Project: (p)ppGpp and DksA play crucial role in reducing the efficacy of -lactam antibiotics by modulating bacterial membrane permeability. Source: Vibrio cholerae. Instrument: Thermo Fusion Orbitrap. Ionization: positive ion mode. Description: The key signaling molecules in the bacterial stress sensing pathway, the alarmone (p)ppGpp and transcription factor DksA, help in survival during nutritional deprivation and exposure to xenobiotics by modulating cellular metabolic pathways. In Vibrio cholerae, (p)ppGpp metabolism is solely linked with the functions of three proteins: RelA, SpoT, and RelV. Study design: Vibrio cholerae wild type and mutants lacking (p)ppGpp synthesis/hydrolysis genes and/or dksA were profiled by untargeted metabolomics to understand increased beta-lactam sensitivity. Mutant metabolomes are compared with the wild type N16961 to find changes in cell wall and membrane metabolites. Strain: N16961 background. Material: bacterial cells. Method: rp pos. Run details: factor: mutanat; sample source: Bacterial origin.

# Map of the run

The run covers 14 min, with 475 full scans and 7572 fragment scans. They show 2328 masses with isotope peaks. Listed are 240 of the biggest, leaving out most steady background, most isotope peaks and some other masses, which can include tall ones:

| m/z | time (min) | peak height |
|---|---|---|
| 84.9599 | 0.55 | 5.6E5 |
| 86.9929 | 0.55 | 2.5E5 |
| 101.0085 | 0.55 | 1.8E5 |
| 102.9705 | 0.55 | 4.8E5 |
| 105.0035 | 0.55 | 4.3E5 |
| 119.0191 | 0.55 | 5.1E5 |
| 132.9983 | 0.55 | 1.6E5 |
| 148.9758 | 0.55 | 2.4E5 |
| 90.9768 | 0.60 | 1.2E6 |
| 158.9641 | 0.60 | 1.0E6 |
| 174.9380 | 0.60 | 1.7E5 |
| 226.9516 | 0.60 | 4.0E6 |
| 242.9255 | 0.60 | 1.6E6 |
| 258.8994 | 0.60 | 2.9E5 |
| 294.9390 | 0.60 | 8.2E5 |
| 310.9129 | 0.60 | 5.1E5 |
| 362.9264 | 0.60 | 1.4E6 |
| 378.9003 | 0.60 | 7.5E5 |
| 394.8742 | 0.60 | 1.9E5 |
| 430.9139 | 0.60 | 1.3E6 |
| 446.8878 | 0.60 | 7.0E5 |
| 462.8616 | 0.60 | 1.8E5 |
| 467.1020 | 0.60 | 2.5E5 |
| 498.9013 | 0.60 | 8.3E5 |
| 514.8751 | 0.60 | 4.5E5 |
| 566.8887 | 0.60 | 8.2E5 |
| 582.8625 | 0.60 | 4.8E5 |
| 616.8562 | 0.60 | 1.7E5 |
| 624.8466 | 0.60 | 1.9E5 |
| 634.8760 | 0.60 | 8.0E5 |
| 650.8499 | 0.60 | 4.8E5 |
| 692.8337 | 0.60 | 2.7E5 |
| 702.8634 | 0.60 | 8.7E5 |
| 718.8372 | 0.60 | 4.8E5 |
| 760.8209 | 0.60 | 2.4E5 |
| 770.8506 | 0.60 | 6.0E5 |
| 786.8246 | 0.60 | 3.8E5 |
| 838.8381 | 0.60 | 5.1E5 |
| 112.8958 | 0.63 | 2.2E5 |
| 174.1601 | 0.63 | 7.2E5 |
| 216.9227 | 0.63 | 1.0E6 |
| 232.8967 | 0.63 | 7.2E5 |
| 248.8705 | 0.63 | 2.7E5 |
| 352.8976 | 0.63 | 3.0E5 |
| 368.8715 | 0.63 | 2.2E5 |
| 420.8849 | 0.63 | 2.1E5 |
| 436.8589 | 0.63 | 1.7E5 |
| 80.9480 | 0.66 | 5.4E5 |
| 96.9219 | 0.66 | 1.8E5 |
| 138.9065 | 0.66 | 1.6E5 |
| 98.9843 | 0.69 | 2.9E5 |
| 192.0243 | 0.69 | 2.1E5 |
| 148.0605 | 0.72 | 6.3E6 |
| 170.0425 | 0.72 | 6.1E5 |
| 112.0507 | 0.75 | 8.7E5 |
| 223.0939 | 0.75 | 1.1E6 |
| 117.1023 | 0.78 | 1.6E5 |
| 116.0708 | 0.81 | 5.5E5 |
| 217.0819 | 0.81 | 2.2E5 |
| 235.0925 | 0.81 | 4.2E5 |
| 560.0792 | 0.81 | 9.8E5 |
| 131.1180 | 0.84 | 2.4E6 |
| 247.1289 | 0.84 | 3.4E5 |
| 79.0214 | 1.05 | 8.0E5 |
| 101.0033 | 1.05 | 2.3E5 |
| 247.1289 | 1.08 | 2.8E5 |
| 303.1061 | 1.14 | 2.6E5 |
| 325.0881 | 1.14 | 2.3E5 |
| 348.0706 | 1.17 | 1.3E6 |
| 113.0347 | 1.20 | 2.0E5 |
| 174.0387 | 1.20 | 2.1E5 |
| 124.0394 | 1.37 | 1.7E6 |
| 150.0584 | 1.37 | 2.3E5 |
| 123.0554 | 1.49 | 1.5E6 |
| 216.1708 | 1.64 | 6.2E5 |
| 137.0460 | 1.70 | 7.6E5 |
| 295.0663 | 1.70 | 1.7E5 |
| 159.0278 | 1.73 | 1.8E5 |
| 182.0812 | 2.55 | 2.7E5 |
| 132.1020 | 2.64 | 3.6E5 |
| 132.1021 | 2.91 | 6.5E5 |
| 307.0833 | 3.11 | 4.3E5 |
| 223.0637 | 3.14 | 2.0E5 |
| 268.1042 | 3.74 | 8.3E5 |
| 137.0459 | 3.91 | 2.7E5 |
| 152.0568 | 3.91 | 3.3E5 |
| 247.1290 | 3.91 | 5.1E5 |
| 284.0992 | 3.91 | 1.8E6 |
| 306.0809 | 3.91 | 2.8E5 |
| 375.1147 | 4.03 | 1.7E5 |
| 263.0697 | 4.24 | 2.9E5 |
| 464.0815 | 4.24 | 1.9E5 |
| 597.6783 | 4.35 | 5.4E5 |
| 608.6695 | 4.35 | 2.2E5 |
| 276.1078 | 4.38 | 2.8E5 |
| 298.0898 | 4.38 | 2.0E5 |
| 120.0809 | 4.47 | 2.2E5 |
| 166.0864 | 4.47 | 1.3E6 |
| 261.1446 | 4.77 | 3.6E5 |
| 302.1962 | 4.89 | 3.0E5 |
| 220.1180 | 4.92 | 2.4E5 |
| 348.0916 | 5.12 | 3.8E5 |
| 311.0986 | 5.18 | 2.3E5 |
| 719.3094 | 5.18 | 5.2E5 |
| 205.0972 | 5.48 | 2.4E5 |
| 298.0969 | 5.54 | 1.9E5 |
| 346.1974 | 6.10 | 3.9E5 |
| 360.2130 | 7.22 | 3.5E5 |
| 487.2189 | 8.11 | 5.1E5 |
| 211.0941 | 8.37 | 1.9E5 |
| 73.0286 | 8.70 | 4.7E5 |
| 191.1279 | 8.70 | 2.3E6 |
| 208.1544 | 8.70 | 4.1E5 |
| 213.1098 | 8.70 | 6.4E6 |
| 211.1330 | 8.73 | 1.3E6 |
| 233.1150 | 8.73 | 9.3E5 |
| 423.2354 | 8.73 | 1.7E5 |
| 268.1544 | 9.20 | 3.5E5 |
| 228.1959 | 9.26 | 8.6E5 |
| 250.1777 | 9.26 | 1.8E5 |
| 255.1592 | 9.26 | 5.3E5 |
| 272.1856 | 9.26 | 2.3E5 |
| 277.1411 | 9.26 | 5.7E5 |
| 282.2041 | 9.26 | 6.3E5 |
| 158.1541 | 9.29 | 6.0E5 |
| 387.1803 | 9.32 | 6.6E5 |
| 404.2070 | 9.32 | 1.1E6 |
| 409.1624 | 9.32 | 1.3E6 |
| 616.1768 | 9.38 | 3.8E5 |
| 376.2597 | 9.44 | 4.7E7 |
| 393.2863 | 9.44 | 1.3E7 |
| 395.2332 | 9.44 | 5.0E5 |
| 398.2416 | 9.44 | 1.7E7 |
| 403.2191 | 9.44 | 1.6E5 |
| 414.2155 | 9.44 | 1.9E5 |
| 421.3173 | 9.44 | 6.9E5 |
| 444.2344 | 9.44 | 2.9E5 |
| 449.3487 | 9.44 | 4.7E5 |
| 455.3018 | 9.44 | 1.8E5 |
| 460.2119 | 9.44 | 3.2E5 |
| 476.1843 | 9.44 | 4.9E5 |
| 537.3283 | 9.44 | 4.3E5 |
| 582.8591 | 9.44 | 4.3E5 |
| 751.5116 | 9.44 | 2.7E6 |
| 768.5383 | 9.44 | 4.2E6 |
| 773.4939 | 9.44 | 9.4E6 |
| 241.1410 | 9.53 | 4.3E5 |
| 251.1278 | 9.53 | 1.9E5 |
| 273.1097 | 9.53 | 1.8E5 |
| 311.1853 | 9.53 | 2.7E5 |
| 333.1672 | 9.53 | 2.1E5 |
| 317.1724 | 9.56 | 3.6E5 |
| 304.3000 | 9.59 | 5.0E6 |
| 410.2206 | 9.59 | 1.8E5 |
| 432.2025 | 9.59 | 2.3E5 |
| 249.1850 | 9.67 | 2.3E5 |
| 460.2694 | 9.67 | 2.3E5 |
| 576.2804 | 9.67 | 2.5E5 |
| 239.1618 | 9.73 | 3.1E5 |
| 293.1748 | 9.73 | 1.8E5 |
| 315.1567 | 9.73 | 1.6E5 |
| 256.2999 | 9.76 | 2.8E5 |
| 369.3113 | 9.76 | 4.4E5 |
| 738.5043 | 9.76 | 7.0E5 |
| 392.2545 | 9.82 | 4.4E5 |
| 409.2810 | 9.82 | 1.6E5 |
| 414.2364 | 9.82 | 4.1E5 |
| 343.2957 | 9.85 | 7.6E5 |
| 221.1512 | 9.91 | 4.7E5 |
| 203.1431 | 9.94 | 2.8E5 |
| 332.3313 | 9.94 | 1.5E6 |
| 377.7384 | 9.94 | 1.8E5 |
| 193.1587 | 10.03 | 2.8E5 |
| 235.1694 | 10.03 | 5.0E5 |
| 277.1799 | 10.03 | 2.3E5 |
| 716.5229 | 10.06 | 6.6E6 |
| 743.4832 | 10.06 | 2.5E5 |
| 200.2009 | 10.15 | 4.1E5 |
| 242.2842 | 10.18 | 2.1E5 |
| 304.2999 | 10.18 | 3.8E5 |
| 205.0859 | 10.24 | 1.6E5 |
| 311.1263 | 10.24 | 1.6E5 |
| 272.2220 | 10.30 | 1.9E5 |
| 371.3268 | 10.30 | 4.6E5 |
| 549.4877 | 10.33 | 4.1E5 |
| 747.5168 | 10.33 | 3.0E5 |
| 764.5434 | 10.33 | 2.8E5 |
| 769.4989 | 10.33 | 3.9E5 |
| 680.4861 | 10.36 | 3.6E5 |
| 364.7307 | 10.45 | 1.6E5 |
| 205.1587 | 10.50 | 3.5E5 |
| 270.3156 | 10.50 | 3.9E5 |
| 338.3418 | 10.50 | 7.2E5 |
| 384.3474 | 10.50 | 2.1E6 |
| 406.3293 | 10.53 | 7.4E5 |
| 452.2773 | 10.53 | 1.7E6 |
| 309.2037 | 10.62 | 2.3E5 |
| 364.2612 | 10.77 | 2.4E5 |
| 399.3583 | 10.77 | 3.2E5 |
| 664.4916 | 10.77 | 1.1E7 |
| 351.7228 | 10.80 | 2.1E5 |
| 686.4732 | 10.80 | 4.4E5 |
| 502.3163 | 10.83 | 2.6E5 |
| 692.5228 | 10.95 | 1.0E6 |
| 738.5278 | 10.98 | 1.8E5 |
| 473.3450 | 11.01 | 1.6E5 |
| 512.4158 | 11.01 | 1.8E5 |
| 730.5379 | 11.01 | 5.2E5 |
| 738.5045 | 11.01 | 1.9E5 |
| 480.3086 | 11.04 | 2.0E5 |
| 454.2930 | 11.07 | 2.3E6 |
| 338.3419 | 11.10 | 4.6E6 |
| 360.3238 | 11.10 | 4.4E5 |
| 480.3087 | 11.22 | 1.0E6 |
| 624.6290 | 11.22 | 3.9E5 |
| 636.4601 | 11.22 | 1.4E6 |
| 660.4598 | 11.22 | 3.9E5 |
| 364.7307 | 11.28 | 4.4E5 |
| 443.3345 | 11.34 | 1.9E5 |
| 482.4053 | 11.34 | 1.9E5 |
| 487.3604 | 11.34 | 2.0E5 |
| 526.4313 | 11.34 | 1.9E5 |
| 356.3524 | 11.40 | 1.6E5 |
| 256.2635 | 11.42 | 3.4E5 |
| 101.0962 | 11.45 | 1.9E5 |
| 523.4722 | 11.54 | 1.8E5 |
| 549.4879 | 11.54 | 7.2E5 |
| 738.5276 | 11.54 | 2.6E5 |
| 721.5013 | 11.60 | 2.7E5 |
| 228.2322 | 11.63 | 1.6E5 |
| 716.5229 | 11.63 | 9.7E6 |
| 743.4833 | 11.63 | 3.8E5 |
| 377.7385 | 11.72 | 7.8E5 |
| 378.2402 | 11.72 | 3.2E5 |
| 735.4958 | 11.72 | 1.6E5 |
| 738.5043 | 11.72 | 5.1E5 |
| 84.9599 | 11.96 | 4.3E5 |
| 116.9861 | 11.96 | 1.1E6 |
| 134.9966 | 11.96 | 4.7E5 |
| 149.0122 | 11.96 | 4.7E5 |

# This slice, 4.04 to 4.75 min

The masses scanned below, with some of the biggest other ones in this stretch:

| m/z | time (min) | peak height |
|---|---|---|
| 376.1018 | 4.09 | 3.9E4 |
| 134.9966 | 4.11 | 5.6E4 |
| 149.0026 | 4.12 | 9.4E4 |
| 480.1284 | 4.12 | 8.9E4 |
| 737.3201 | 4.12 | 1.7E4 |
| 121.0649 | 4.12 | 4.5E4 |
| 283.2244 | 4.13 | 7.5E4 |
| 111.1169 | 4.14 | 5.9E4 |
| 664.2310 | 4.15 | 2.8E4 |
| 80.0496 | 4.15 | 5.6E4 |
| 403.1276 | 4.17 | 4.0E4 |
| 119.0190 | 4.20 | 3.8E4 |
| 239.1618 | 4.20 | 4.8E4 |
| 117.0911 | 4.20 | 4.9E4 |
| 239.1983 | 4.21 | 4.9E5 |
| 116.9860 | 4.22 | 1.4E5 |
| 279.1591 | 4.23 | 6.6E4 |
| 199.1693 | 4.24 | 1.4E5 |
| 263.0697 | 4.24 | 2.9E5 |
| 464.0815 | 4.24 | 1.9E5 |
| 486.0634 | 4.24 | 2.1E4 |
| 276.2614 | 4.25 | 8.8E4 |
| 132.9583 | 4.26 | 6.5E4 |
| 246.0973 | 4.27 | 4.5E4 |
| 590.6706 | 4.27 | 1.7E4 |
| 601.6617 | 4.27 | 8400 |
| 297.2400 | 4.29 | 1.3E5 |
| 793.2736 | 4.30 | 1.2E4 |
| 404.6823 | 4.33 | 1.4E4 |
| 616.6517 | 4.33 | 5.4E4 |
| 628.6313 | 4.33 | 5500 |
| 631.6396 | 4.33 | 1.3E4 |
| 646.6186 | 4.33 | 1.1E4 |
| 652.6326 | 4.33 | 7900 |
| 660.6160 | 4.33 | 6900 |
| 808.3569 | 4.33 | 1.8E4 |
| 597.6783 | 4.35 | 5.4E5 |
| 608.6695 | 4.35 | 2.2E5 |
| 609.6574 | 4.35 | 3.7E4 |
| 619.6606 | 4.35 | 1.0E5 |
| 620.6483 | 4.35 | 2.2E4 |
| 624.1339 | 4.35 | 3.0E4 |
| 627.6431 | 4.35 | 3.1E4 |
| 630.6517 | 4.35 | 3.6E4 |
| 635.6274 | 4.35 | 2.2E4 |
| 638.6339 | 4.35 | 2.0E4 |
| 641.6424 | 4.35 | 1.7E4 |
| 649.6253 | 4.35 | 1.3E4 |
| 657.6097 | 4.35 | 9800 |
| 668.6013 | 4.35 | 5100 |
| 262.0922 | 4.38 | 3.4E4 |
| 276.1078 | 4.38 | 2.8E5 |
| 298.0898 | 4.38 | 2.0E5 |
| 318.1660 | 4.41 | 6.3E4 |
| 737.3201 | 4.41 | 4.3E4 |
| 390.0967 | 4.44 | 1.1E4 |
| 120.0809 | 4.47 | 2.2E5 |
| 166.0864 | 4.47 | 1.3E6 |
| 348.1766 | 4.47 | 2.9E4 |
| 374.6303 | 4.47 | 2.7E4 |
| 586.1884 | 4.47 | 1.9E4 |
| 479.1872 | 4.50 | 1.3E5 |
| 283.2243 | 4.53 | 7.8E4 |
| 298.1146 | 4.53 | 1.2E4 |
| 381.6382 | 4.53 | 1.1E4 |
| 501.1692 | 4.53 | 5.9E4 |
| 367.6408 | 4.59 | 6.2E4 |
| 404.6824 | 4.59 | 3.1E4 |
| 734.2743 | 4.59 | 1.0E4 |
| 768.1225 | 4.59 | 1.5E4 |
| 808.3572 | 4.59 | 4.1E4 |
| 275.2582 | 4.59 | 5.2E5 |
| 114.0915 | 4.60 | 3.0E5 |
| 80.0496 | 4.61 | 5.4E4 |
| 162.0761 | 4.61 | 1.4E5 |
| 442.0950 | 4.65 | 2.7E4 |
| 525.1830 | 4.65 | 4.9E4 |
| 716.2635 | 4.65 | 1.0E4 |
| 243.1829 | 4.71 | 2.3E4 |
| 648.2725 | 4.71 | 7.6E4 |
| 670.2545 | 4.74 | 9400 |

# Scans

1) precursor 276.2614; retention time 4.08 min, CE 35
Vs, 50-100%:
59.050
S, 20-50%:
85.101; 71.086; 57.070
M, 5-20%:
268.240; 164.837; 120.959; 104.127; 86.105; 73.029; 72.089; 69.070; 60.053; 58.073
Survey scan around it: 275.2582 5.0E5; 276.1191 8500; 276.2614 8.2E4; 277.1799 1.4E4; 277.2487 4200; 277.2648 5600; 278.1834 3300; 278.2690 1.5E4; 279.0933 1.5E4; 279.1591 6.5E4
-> Ion C16H35O3+, likely [M+H]+ of C16H34O3; structure open. What was isolated is the M+1 isotope of that ion. (p = 0.92)

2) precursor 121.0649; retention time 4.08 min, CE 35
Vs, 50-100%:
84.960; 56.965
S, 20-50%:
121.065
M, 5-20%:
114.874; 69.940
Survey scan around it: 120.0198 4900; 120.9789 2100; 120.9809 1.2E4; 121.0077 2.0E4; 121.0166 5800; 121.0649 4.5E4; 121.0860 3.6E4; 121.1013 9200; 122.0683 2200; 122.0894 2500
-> Ion formula probably C8H9O+. Possibly formed in the source. Much of the strong signal is not assigned to this ion. The spectrum may be mixed.

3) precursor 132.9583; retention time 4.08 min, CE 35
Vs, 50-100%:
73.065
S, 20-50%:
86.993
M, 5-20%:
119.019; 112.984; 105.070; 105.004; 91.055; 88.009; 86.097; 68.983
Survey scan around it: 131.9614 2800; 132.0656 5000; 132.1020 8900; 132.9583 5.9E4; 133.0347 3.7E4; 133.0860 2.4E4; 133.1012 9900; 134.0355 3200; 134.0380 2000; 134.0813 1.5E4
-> No annotation. The spectrum may be mixed.

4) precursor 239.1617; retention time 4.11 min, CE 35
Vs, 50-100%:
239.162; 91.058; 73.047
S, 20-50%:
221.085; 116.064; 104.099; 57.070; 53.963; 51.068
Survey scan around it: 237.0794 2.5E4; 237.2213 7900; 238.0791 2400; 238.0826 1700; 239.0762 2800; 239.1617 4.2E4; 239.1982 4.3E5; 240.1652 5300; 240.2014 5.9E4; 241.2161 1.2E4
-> Likely siloxane background ion. A better scan would help confirm this. (p = 0.93) The spectrum may be mixed.

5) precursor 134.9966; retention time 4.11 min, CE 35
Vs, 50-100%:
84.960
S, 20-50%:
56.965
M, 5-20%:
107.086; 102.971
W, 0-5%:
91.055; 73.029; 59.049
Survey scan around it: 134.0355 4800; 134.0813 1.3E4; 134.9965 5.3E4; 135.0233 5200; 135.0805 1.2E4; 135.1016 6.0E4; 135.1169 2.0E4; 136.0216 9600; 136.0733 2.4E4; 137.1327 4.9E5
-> Likely inorganic or metal-containing ion. (p = 0.80) The spectrum may be mixed.

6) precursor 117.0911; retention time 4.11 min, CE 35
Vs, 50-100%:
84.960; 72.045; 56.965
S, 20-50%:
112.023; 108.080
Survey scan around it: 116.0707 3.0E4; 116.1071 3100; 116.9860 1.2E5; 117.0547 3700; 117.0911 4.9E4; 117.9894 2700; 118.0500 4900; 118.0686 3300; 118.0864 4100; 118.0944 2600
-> Ion C6H13O2+, likely [M+H]+ of C6H12O2; structure open. Much of the strong signal is not assigned to this ion. The spectrum may be mixed.

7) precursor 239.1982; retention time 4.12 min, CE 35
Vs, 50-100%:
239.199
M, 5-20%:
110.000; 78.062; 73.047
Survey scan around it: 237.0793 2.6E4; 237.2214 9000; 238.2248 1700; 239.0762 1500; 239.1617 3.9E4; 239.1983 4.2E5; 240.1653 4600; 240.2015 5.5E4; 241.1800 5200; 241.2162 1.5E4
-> Likely siloxane background ion. A better scan would help confirm this. (p = 0.93)

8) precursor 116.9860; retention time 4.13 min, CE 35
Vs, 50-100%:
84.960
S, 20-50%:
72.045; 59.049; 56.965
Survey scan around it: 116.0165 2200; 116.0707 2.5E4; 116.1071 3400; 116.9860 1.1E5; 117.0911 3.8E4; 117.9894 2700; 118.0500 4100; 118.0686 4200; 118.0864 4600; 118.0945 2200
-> Likely inorganic or metal-containing ion. (p = 0.80)

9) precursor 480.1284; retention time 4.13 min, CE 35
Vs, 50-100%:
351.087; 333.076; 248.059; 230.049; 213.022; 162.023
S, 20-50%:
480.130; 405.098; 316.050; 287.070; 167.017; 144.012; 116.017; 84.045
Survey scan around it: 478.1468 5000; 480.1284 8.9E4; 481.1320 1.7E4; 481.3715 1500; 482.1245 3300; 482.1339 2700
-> Ion C17H26N3O11S+, likely [M+H]+ of C17H25N3O11S; structure open. (p = 0.92). Class: Carboxylic acids and derivatives.
Peak formulas, by exact mass:
84.045 = C4H6NO+
116.017 = C4H6NOS+
144.012 = C5H6NO2S+
162.023 = C5H8NO3S+
167.017 = C8H7O2S+
213.022 = C9H9O4S+
230.049 = C9H12NO4S+
248.059 = C9H14NO5S+
316.050 = C12H14NO7S+
333.076 = C12H17N2O7S+
351.087 = C12H19N2O8S+
405.098 = C15H21N2O9S+ (C2H5NO2 lost)
480.130 = C17H26N3O11S+ precursor

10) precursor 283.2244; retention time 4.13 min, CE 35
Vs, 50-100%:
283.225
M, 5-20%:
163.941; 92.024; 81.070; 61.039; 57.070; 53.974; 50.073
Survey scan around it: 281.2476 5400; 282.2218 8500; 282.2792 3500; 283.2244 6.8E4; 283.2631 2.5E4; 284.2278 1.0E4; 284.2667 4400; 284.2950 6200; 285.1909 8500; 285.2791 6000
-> Ion formula C15H32NaO3+; adduct and structure open. Another ion of the same compound would help confirm this.

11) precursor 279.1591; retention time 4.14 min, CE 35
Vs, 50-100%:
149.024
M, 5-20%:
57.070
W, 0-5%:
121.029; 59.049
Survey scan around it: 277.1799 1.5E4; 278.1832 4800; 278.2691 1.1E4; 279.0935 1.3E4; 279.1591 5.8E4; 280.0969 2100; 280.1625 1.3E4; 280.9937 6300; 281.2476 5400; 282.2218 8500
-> Likely Dibutyl phthalate, CCCCOC(=O)c1ccccc1C(=O)OCCCC or a close isomer (C16H22O4, [M+H]+). (p = 0.82). Class: Benzene and substituted derivatives.
Peak formulas, by exact mass:
57.070 = C4H9+
59.049 = C3H7O+
121.029 = C7H5O2+
149.024 = C8H5O3+

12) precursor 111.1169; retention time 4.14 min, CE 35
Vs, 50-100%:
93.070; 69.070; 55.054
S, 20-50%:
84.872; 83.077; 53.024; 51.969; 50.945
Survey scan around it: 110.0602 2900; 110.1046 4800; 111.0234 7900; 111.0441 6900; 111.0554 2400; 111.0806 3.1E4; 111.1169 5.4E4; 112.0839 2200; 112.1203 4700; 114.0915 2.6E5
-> Ion formula C8H15+; adduct and structure open.

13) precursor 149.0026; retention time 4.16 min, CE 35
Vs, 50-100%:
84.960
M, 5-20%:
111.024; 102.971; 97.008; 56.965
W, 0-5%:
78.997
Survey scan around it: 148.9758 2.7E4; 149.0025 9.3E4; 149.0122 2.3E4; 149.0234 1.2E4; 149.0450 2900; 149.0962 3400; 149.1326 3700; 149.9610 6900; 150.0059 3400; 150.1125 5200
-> Likely calcium adduct ion: CaC5H5N2O+. (p = 0.70)

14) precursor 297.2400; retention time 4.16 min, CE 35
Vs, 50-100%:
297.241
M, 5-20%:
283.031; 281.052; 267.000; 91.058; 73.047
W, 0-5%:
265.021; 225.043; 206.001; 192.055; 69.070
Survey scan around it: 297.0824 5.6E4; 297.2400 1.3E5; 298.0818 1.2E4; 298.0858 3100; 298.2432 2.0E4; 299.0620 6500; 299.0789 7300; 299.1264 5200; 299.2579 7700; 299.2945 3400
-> Ion formula C16H34NaO3+; adduct and structure open. Another ion of the same compound would help confirm this.

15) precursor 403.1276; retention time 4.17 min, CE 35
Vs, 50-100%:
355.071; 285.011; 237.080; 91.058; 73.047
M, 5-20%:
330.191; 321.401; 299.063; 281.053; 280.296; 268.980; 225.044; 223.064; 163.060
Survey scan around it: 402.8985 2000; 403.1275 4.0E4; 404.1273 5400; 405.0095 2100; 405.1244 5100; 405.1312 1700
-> Likely siloxane background ion. (p = 0.95)

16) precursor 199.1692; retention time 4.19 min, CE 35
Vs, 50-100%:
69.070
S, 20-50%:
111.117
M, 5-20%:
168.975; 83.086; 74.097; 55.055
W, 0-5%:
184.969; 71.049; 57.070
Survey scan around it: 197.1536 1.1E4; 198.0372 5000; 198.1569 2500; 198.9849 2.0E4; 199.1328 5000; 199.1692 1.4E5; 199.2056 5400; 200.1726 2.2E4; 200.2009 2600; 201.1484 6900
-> Ion C12H23O2+, likely [M+H]+ of C12H22O2; structure open. (p = 0.87).
Peak formulas, by exact mass:
55.055 = C4H7+
57.070 = C4H9+
69.070 = C5H9+
71.049 = C4H7O+
83.086 = C6H11+
111.117 = C8H15+ (C4H8O2 lost)

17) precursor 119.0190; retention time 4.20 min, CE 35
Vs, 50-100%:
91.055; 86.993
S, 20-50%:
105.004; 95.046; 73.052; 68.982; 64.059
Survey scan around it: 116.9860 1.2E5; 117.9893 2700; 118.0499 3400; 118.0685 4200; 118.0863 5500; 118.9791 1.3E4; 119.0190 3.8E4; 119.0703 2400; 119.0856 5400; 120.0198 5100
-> Likely magnesium adduct ion: MgC2H7O4+. (p = 0.54)

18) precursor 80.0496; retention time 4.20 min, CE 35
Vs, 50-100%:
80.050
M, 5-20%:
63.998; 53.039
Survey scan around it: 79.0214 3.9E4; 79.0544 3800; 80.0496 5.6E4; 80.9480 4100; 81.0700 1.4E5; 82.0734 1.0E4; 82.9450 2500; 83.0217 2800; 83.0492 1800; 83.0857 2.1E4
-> Ion formula probably C5H6N+. (p = 0.87).
Peak formulas, by exact mass:
53.039 = C4H5+ (HCN lost)
80.050 = C5H6N+ precursor

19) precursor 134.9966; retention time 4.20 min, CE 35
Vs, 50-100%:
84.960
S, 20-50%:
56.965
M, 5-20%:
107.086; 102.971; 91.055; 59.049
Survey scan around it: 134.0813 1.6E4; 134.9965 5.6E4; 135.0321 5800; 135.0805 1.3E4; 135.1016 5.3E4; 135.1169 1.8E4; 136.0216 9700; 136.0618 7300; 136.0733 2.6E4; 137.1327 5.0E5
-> Likely calcium adduct ion: CaC2H7O4+. (p = 0.78) The spectrum may be mixed.

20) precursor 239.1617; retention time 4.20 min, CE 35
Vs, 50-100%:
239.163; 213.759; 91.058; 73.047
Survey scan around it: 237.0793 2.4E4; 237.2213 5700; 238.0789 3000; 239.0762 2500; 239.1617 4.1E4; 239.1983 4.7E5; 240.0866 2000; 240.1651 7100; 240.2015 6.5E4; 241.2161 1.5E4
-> Likely siloxane background ion. A better scan would help confirm this. (p = 0.93) The spectrum may be mixed.

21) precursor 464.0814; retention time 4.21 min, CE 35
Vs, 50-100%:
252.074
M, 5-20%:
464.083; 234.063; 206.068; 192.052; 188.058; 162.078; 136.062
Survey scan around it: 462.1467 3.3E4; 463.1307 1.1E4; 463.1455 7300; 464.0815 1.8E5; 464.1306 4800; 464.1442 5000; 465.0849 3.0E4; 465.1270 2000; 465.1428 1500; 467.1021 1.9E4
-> Level 2: 2-[[9-[(2S,3S,4R,5R)-3,4-dihydroxy-5-(phosphonooxymethyl)oxolan-2-yl]purin-6-yl]amino]butanedioic acid | C14H18N5O11P | [M+H]+ | O=C(O)CC(Nc1ncnc2c1ncn2C1OC(COP(=O)(O)O)C(O)C1O)C(=O)O. Class: Purine nucleotides.
Peak formulas, by exact mass:
136.062 = C5H6N5+ protonated adenine
162.078 = C7H8N5+
188.058 = C8H6N5O+
192.052 = C7H6N5O2+
206.068 = C8H8N5O2+
252.074 = C9H10N5O4+
464.083 = C14H19N5O11P+ precursor

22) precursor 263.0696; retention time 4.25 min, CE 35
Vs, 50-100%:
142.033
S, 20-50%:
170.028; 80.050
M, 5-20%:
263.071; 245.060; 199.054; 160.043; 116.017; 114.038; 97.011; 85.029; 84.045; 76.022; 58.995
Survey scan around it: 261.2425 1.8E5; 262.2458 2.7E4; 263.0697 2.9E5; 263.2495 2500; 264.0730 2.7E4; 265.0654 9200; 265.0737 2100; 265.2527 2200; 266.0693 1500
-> Ion formula C9H15N2O5S+; adduct and structure open. (p = 0.99). Class: Carboxylic acids and derivatives.
Candidates for C9H16N2O6S [M+H-H2O]+, with the chance of each:
O=C(O)CCC(O)NC(CS)C(=O)NCC(=O)O (in silico), p=0.16
none of these, p=0.84
Peak formulas, by exact mass:
58.995 = C2H3S+
76.022 = C2H6NS+
80.050 = C5H6N+
84.045 = C4H6NO+
85.029 = C4H5O2+
97.011 = C5H5S+
114.038 = C5H8NS+
116.017 = C4H6NOS+
142.033 = C6H8NOS+
160.043 = C6H10NO2S+
170.028 = C7H8NO2S+ (C2H7NO3 lost)
199.054 = C8H11N2O2S+ (CH2O2 + H2O lost)
245.060 = C9H13N2O4S+ (H2O lost)
263.071 = C9H15N2O5S+ precursor

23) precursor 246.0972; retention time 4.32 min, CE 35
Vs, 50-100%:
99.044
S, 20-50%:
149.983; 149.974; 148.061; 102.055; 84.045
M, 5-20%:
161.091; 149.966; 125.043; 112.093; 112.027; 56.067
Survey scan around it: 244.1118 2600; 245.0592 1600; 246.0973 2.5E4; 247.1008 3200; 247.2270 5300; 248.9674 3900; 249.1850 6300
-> Ion formula probably C10H16NO6+. (p = 0.55).
Candidates for C10H15NO6 [M+H]+, with the chance of each:
2-(4-oxopentanoylamino)pentanedioic acid, CC(=O)CCC(=O)NC(CCC(=O)O)C(=O)O, p=0.29
2-(5-oxopentanoylamino)pentanedioic acid, O=CCCCC(=O)NC(CCC(=O)O)C(=O)O, p=0.04
none of these, p=0.67
Peak formulas, by exact mass:
84.045 = C4H6NO+
99.044 = C5H7O2+
102.055 = C4H8NO2+
148.061 = C5H10NO4+ (C5H6O2 lost)

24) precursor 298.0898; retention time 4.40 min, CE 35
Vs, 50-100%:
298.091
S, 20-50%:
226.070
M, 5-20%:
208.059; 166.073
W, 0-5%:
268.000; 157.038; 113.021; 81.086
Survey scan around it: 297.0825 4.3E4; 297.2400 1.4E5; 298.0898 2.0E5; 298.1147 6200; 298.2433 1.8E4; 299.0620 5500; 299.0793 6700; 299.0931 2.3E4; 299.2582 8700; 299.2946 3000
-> Ion C11H17NNaO7+, likely [M+Na]+ of C11H17NO7; structure open. (p = 0.90).
Candidates for C11H17NO7 [M+Na]+, with the chance of each:
CC(O)=NC1C2OCC(O2)C(O)C1OC(C)C(=O)O, p=0.45
CC(=O)NC1C2COC(O2)C(O)C1OC(C)C(=O)O, p=0.09
none of these, p=0.46
Peak formulas, by exact mass:
113.021 = C3H6NaO3+
208.059 = C8H11NNaO4+ (C3H6O3 lost)
226.070 = C8H13NNaO5+ (C3H4O2 lost)
298.091 = C11H17NNaO7+ precursor

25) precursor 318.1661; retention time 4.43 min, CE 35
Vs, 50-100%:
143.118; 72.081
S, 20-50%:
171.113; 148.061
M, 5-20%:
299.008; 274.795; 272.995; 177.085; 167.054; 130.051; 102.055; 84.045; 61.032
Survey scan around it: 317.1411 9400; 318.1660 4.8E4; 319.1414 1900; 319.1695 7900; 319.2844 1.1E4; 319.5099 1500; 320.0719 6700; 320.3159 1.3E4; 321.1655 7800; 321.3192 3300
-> Ion C13H24N3O6+, likely [M+H]+ of C13H23N3O6; structure open. (p = 0.98). Class: Polypeptides.
Candidates for C13H23N3O6 [M+H]+, with the chance of each:
Ala-Val-Glu, CC(N)C(=O)NC(C(=O)NC(CCC(=O)O)C(=O)O)C(C)C, p=0.47
none of these, p=0.53
Peak formulas, by exact mass:
72.081 = C4H10N+
84.045 = C4H6NO+
102.055 = C4H8NO2+
130.051 = C5H8NO3+
143.118 = C7H15N2O+
148.061 = C5H10NO4+
171.113 = C8H15N2O2+

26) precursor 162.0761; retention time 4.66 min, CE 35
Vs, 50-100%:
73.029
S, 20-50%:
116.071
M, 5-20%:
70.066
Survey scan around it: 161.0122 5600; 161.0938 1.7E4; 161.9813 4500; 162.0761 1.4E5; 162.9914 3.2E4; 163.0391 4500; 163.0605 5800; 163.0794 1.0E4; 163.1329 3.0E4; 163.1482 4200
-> Ion formula C6H12NO4+; adduct and structure open. (p = 0.99).
Peak formulas, by exact mass:
70.066 = C4H8N+ (C2H4O4 lost)
73.029 = C3H5O2+ (C3H7NO2 lost)
116.071 = C5H10NO2+ (CH2O2 lost)

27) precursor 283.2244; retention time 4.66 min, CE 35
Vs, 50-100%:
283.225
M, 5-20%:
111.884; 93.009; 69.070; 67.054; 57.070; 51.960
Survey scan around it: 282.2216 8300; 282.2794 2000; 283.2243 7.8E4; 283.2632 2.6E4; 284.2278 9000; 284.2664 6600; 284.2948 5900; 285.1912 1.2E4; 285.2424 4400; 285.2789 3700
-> Ion C15H32NaO3+, likely [M+Na]+ of C15H32O3; structure open. (p = 0.90). Class: Organooxygen compounds. Another ion of the same compound would help confirm this.
Peak formulas, by exact mass:
57.070 = C4H9+
67.054 = C5H7+
69.070 = C5H9+
283.225 = C15H32NaO3+ precursor

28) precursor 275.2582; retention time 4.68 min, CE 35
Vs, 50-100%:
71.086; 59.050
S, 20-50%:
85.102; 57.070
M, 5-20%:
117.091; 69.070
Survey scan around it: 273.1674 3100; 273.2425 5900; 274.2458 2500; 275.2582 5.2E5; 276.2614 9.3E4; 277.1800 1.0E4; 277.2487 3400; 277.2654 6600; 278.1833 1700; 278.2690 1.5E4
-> Ion C16H35O3+, likely [M+H]+ of C16H34O3; structure open. (p = 0.99).
Candidates for C16H34O3 [M+H]+, with the chance of each:
1-(1-decoxypropan-2-yloxy)propan-2-ol, CCCCCCCCCCOCC(C)OCC(C)O, p=0.11
CC(C)CCCC(C)CCOCC(C)OCC(C)O (in silico), p=0.08
none of these, p=0.81
Peak formulas, by exact mass:
57.070 = C4H9+
59.050 = C3H7O+
69.070 = C5H9+
71.086 = C5H11+
85.102 = C6H13+
117.091 = C6H13O2+

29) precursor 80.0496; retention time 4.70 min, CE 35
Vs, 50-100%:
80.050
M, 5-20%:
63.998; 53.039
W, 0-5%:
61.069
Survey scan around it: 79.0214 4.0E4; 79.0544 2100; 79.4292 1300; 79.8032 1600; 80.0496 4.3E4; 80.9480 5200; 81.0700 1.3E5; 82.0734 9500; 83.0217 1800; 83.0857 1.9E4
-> Ion formula C5H6N+; adduct and structure open. (p = 0.98).
Peak formulas, by exact mass:
53.039 = C4H5+ (HCN lost)
80.050 = C5H6N+ precursor

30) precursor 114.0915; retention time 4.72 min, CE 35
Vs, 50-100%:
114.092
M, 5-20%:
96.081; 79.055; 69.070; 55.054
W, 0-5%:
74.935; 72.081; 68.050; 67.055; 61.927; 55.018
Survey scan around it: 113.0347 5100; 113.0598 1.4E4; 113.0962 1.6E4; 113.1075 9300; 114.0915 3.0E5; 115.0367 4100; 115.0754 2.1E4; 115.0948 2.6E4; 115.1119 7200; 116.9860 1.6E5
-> Ion formula C6H12NO+; adduct and structure open. (p = 1.00).
Peak formulas, by exact mass:
55.018 = C3H3O+ (C3H9N lost)
55.054 = C4H7+ (C2H5NO lost)
67.055 = C5H7+ (CH5NO lost)
68.050 = C4H6N+ (C2H6O lost)
69.070 = C5H9+ (CH3NO lost)
72.081 = C4H10N+ (C2H2O lost)
79.055 = C6H7+ (H2O + NH3 lost)
96.081 = C6H10N+ (H2O lost)
114.092 = C6H12NO+ precursor

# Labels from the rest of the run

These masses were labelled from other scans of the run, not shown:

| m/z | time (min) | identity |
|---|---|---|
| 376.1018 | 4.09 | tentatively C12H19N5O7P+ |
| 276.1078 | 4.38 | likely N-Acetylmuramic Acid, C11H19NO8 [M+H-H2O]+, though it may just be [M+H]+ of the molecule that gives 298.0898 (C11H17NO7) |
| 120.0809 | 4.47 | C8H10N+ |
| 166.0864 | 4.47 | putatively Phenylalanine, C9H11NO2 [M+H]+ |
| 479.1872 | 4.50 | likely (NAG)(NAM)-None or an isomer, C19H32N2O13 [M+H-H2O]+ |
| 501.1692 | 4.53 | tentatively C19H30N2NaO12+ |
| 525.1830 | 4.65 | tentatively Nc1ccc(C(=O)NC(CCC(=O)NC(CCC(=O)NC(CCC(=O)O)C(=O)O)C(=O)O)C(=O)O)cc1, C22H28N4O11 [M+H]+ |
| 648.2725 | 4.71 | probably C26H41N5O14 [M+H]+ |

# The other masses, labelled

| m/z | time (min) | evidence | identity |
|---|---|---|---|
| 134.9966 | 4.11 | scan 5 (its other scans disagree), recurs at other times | probably an inorganic or metal-containing ion (perhaps background, or a peak's tail) |
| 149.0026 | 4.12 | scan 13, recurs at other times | probably a calcium adduct ion (perhaps background, or a peak's tail) |
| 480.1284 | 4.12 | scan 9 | probably C17H25N3O11S [M+H]+ |
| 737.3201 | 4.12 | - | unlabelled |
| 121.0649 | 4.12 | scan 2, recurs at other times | tentatively C8H9O+ (the spectrum may be mixed) (perhaps background, or a peak's tail) |
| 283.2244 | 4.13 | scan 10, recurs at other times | probably C15H32NaO3+ (perhaps background, or a peak's tail) |
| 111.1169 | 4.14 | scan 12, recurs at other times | probably C8H15+ (perhaps background, or a peak's tail) |
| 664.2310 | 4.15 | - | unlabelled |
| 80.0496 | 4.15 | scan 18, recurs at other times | tentatively C5H6N+ (perhaps background, or a peak's tail) |
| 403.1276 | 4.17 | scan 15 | probably a siloxane background ion |
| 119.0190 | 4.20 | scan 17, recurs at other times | probably a magnesium adduct ion (perhaps background, or a peak's tail) |
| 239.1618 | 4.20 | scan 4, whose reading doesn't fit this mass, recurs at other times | unlabelled (perhaps background, or a peak's tail) |
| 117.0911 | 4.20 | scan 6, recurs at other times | probably C6H12O2 [M+H]+ (the spectrum may be mixed) (perhaps background, or a peak's tail) |
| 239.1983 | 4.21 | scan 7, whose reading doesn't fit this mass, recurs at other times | unlabelled (perhaps background, or a peak's tail) |
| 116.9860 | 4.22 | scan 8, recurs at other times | probably an inorganic or metal-containing ion (perhaps background, or a peak's tail) |
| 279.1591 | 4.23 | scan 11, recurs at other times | likely Dibutyl phthalate or an isomer, C16H22O4 [M+H]+, usually a lab contaminant (perhaps background, or a peak's tail) |
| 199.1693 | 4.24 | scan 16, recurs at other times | probably C12H22O2 [M+H]+ (perhaps background, or a peak's tail) |
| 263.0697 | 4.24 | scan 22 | C9H15N2O5S+ |
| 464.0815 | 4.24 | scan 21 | putatively 2-[[9-[(2S,3S,4R,5R)-3,4-dihydroxy-5-(phosphonooxymethyl)oxolan-2-yl]purin-6-yl]amino]butanedioic acid, C14H18N5O11P [M+H]+ |
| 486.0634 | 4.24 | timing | probably [M+Na]+ of the molecule that gives 464.0815 (C14H18N5O11P) |
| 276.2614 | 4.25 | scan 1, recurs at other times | perhaps an isotope peak of C16H35O3+ (perhaps background, or a peak's tail) |
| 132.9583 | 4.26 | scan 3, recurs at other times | unlabelled (perhaps background, or a peak's tail) |
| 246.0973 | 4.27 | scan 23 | tentatively C10H16NO6+ |
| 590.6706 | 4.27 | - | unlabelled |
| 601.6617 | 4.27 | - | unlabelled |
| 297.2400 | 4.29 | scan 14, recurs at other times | probably C16H34NaO3+ (perhaps background, or a peak's tail) |
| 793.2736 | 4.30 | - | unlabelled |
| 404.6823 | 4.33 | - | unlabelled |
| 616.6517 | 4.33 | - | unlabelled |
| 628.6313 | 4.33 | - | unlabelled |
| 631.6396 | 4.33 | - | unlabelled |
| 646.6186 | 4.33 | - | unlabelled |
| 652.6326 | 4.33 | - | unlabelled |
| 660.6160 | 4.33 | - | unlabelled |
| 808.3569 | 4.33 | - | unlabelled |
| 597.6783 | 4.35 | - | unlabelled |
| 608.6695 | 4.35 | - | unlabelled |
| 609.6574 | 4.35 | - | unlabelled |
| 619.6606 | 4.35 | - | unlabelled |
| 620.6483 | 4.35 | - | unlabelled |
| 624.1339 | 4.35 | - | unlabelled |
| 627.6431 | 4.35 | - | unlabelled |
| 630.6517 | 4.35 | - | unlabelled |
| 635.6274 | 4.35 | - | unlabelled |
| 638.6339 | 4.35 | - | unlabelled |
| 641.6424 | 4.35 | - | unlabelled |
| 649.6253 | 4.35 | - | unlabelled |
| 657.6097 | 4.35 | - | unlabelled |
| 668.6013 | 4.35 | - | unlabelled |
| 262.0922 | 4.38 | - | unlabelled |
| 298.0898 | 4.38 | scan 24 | probably C11H17NO7 [M+Na]+ |
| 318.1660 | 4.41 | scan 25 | probably C13H23N3O6 [M+H]+ |
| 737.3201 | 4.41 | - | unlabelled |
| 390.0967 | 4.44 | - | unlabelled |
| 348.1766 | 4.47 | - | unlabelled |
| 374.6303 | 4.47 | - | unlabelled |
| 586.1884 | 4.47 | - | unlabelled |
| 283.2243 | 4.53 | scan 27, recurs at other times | probably C15H32O3 [M+Na]+ (perhaps background, or a peak's tail) |
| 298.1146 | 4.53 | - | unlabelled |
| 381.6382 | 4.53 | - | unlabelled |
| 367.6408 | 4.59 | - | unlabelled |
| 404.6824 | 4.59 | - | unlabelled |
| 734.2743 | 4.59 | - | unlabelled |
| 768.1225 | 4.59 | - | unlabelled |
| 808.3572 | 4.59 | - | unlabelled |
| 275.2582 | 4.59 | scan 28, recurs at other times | probably C16H34O3 [M+H]+ (perhaps background, or a peak's tail) |
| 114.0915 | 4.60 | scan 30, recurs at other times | C6H12NO+ (perhaps background, or a peak's tail) |
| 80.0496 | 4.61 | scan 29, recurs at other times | C5H6N+ (perhaps background, or a peak's tail) |
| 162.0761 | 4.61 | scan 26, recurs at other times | C6H12NO4+ (perhaps background, or a peak's tail) |
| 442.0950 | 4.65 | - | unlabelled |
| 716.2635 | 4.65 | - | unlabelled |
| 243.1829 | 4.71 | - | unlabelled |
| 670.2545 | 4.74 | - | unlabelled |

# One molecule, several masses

- At 4.24 min, 2 masses probably come from one molecule, putatively 2-[[9-[(2S,3S,4R,5R)-3,4-dihydroxy-5-(phosphonooxymethyl)oxolan-2-yl]purin-6-yl]amino]butanedioic acid (C14H18N5O11P): 464.0815 [M+H]+ and 486.0634 [M+Na]+.